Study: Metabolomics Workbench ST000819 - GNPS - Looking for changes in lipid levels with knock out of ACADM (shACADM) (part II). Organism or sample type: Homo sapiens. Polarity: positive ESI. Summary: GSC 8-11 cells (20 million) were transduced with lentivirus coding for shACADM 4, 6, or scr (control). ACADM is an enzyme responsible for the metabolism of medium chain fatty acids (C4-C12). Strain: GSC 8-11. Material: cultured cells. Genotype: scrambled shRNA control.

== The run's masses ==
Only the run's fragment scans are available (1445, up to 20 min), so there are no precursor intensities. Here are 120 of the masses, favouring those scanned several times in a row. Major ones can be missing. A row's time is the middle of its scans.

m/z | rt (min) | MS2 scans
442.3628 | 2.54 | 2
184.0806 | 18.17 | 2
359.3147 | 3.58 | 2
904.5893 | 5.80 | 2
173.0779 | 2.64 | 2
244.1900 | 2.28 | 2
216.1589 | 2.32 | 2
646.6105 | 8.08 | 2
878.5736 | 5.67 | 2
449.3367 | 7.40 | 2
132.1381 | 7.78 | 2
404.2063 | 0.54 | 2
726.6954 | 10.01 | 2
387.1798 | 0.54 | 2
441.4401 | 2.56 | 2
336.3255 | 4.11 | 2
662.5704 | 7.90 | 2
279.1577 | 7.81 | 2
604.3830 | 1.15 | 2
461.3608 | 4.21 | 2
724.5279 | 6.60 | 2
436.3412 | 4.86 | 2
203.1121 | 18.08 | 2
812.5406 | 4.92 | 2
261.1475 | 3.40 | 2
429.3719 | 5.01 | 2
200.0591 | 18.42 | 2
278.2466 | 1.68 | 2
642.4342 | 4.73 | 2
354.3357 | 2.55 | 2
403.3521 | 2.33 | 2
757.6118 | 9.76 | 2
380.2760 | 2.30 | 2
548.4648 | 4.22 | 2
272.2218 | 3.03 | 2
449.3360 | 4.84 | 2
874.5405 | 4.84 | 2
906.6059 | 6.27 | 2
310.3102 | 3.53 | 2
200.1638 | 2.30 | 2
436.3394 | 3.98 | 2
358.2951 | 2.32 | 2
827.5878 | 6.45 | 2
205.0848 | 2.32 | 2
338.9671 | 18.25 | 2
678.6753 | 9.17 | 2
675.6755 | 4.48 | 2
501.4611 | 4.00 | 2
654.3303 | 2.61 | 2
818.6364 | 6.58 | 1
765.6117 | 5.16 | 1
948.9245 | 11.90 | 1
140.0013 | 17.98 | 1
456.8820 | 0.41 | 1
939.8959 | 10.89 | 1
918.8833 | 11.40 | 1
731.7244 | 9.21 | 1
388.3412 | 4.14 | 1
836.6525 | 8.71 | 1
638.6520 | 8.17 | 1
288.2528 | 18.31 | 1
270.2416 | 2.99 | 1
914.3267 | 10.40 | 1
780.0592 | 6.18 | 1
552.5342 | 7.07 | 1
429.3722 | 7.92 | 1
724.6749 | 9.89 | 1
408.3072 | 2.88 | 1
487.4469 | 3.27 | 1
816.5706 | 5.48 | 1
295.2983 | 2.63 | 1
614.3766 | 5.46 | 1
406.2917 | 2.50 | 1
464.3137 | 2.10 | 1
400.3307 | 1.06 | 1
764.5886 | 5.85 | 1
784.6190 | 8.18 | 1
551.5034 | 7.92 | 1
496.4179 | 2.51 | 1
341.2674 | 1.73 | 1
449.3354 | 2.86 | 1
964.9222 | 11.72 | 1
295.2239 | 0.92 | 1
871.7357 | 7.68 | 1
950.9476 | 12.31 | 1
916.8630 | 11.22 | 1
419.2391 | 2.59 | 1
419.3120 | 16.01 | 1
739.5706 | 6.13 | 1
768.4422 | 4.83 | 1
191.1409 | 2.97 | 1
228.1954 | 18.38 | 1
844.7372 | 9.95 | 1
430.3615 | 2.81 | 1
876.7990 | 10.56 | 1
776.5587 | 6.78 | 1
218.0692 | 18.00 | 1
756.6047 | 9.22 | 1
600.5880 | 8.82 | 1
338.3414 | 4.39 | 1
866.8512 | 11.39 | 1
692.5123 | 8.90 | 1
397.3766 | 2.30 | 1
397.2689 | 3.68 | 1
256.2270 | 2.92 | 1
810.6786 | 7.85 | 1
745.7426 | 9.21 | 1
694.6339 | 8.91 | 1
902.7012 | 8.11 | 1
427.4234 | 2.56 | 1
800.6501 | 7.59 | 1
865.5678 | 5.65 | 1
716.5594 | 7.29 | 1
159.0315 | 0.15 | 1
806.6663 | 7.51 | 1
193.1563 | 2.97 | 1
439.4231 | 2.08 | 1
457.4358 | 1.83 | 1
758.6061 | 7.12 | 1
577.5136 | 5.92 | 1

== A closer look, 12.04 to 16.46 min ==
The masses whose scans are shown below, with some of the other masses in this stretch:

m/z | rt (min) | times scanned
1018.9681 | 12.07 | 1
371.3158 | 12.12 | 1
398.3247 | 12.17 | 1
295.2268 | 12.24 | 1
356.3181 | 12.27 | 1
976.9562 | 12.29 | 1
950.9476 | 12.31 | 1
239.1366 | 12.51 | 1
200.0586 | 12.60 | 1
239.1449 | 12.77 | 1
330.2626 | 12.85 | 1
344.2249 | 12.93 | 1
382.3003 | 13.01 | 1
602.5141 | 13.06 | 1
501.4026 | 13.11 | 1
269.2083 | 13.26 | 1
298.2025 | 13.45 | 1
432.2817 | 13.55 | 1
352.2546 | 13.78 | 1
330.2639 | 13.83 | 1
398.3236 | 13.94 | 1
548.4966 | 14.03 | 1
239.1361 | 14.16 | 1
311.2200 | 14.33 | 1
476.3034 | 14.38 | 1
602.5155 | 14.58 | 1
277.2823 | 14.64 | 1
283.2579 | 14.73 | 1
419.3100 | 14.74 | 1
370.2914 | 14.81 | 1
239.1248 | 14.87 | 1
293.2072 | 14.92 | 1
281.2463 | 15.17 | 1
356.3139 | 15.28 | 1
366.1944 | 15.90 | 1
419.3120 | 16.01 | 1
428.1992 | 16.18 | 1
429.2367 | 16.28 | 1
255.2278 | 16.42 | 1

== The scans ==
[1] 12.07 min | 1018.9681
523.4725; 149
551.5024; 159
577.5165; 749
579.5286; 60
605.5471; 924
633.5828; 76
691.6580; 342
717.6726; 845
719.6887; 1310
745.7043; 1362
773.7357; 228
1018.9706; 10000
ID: triacylglycerol; TG 62:1; C65H124O6; [M+NH4]+.
Peak assignments: 577.5165 C37H69O4+; 605.5471 C39H73O4+; 633.5828 C41H77O4+; 691.6580 C45H87O4+; 717.6726 C47H89O4+; 719.6887 C47H91O4+; 745.7043 C49H93O4+; 773.7357 C51H97O4+; 1018.9706 precursor

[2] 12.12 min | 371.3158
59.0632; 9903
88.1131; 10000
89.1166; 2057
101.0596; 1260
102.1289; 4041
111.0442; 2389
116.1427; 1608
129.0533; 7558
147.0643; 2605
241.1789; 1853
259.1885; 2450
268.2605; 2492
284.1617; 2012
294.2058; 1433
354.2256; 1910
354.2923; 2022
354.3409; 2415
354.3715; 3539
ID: By mass alone: 116.1427 C7H18N+, 88.1131 C5H14N+.

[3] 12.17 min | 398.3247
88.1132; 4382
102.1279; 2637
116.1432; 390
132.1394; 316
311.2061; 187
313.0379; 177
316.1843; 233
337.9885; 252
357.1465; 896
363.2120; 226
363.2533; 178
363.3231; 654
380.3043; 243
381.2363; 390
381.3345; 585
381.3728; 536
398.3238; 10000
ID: By mass alone: 132.1394 C7H18NO+, 116.1432 C7H18N+, 102.1279 C6H16N+, 88.1132 C5H14N+. Tentative formulas, best first: C23H44NO4+ 0.35.

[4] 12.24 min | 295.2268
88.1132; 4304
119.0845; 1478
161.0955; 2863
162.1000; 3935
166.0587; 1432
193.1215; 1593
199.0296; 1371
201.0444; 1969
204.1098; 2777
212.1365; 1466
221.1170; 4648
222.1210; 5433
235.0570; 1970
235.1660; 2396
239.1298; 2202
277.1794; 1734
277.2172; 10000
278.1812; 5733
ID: Losses from the precursor: H2O to 277.2172. By mass alone: 88.1132 C5H14N+.

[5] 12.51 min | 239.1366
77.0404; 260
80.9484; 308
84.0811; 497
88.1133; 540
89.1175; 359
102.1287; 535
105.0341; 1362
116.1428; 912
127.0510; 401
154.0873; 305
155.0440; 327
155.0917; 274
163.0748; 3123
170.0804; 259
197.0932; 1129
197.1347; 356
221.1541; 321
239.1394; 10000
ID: Best ion formula, uncertain: C12H19N2O3+. The call may need more than this one scan.
Peak assignments: 84.0811 C5H10N+ loss of C7H9NO3; 102.1287 C6H16N+ loss of C6H3NO3; 105.0341 C7H5O+ loss of C5H14N2O2; 127.0510 C5H7N2O2+ loss of C7H12O; 154.0873 C8H12NO2+ loss of C4H7NO; 155.0440 C6H7N2O3+ loss of C6H12; 163.0748 C10H11O2+ loss of C2H8N2O; 170.0804 C8H12NO3+ loss of C4H7N; 197.0932 C9H13N2O3+ loss of C3H6; 239.1394 precursor
Structure candidates for C12H15NO3 [M+NH4]+, most likely first: Carbofuran, CNC(=O)Oc1cccc2c1OC(C)(C)C2: 0.16; not listed: 0.84

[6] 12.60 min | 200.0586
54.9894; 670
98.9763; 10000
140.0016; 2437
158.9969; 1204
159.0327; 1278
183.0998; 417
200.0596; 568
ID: Reads as calcium adduct ion (CaC7H14NO3+).

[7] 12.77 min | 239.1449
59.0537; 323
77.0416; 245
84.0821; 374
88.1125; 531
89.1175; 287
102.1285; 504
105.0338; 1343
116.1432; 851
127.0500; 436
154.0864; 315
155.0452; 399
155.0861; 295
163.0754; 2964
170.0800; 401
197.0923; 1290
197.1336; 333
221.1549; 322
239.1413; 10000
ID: Losses from the precursor: C2H2O to 197.1336. By mass alone: 155.0861 C12H11+, 102.1285 C6H16N+.

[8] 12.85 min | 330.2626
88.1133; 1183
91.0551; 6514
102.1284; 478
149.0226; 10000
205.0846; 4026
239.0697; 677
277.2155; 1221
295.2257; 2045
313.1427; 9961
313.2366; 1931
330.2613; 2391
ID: Composition C18H36NO4+; not identified further.

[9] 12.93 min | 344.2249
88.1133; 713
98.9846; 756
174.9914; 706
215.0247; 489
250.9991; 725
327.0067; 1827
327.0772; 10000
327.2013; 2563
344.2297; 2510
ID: Best ion formula, uncertain: C14H34NO8+. The call may need more than this one scan. Much of the strong signal is not assigned to this ion.

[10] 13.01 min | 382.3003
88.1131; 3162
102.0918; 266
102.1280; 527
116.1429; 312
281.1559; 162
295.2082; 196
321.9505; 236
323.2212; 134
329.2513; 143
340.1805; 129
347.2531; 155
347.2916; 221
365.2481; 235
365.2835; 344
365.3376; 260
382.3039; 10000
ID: By mass alone: 116.1429 C7H18N+, 102.1280 C6H16N+, 102.0918 C5H12NO+, 88.1131 C5H14N+.

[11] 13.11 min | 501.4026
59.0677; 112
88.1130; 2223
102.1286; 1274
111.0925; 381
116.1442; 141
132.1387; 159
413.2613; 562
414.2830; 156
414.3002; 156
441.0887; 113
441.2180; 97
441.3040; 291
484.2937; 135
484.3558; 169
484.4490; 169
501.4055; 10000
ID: By mass alone: 132.1387 C7H18NO+, 116.1442 C7H18N+, 111.0925 C6H11N2+, 102.1286 C6H16N+, 88.1130 C5H14N+. Tentative formulas, best first: C31H53N2O3+ 0.17.

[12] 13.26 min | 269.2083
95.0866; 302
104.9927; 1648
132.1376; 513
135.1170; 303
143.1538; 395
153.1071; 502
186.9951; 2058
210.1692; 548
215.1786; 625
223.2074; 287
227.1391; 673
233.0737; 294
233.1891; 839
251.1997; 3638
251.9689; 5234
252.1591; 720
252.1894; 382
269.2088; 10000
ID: By mass alone: 132.1376 C7H18NO+.

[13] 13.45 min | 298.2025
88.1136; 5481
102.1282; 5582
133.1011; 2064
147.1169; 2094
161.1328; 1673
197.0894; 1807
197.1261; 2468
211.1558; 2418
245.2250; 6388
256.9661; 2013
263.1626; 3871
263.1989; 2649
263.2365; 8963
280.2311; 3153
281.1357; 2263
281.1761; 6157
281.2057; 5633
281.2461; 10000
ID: Losses from the precursor: NH3 to 281.1761. By mass alone: 161.1328 C12H17+, 147.1169 C11H15+, 133.1011 C10H13+, 102.1282 C6H16N+.

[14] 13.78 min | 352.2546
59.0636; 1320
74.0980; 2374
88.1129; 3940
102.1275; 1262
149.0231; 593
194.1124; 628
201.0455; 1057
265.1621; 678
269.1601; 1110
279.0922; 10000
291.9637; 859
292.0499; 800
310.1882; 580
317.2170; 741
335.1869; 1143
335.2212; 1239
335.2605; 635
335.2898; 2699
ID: By mass alone: 102.1275 C6H16N+, 88.1129 C5H14N+.

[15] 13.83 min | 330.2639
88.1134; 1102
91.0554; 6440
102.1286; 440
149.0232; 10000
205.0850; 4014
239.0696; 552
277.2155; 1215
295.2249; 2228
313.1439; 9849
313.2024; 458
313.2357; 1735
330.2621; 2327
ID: Composition C18H36NO4+; not identified further.

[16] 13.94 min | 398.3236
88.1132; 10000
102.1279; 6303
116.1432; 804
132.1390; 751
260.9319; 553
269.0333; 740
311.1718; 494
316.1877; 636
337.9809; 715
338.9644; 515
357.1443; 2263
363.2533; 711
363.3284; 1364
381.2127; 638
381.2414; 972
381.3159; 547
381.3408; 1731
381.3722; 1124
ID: By mass alone: 132.1390 C7H18NO+, 116.1432 C7H18N+, 102.1279 C6H16N+.

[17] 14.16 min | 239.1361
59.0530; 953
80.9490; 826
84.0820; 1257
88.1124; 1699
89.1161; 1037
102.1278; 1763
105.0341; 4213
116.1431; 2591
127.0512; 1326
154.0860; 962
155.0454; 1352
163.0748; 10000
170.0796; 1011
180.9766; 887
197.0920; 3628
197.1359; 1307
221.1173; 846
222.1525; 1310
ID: By mass alone: 116.1431 C7H18N+, 102.1278 C6H16N+, 88.1124 C5H14N+.

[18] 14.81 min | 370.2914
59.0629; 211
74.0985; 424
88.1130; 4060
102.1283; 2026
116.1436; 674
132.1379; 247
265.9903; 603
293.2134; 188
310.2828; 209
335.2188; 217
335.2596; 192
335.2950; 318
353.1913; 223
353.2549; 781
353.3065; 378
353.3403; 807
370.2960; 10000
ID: By mass alone: 132.1379 C7H18NO+, 116.1436 C7H18N+, 102.1283 C6H16N+, 88.1130 C5H14N+.

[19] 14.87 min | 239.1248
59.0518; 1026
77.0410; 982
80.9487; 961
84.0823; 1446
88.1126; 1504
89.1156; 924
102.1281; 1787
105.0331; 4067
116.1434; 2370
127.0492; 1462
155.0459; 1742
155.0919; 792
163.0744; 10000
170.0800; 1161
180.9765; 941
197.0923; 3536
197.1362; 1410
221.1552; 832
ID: No confident match or formula.

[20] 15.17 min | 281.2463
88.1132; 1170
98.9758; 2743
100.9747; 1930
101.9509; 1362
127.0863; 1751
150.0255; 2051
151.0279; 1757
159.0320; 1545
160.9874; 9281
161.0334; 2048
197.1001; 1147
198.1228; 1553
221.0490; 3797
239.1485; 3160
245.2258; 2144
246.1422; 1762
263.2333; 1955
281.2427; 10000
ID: Losses from the precursor: 2 H2O to 245.2258.

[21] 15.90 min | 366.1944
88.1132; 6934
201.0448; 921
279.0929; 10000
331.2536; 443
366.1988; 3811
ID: By mass alone: 88.1132 C5H14N+. Tentative formulas, best first: C25H24N3+ 0.13.

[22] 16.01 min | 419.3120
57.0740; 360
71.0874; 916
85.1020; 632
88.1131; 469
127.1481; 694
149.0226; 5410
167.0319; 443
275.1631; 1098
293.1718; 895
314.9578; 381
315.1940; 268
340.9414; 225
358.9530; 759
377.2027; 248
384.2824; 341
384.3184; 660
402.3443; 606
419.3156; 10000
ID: By mass alone: 127.1481 C9H19+, 88.1131 C5H14N+, 85.1020 C6H13+. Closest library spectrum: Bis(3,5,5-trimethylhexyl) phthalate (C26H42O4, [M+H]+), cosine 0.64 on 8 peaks; too weak to name it.

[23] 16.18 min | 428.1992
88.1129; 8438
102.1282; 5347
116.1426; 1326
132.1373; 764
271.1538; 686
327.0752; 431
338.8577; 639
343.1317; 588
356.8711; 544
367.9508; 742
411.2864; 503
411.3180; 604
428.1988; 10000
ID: By mass alone: 132.1373 C7H18NO+, 116.1426 C7H18N+, 102.1282 C6H16N+, 88.1129 C5H14N+.

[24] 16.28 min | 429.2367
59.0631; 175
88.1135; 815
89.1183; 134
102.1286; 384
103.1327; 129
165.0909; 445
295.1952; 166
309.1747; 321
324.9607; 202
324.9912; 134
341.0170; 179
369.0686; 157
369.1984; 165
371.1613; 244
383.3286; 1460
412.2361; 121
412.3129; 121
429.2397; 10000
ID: By mass alone: 102.1286 C6H16N+.

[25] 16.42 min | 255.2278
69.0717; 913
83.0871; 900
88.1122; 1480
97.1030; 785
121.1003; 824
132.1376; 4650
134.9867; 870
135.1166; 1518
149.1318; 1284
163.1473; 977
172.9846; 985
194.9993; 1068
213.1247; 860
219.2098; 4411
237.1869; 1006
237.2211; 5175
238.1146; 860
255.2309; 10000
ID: No annotation.

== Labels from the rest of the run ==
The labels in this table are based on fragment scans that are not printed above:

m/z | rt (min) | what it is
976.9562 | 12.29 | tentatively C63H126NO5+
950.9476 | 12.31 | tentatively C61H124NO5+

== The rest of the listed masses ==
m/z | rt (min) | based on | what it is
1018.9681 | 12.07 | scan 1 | TG 62:1, C65H124O6 [M+NH4]+
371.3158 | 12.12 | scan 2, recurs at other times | not assigned (perhaps background, or a peak's tail)
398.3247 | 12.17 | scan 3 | not assigned
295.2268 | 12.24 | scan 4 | not assigned
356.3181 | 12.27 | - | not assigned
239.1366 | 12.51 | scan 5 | tentatively C12H19N2O3+
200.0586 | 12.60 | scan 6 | probably a calcium adduct ion
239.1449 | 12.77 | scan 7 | not assigned
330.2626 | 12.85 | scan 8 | probably C18H36NO4+
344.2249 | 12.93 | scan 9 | tentatively C14H34NO8+ (the spectrum may be mixed)
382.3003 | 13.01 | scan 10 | not assigned
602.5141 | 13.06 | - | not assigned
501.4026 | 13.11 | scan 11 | not assigned
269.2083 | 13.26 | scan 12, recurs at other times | not assigned (perhaps background, or a peak's tail)
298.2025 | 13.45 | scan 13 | not assigned
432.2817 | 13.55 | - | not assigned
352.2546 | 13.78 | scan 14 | not assigned
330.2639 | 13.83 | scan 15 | probably C18H36NO4+
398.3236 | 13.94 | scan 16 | not assigned
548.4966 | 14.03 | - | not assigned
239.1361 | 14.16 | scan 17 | not assigned
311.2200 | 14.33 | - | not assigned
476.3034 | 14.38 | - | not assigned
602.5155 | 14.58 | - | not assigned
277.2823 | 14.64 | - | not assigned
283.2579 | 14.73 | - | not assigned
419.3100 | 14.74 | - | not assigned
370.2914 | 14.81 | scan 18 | not assigned
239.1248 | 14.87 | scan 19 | not assigned
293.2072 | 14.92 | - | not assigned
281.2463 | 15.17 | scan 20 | not assigned
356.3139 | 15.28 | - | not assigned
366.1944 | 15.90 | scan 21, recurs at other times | not assigned (perhaps background, or a peak's tail)
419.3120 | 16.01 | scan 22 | not assigned
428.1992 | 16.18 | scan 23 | not assigned
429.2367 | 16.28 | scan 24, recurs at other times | not assigned (perhaps background, or a peak's tail)
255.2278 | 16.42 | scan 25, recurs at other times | not assigned (perhaps background, or a peak's tail)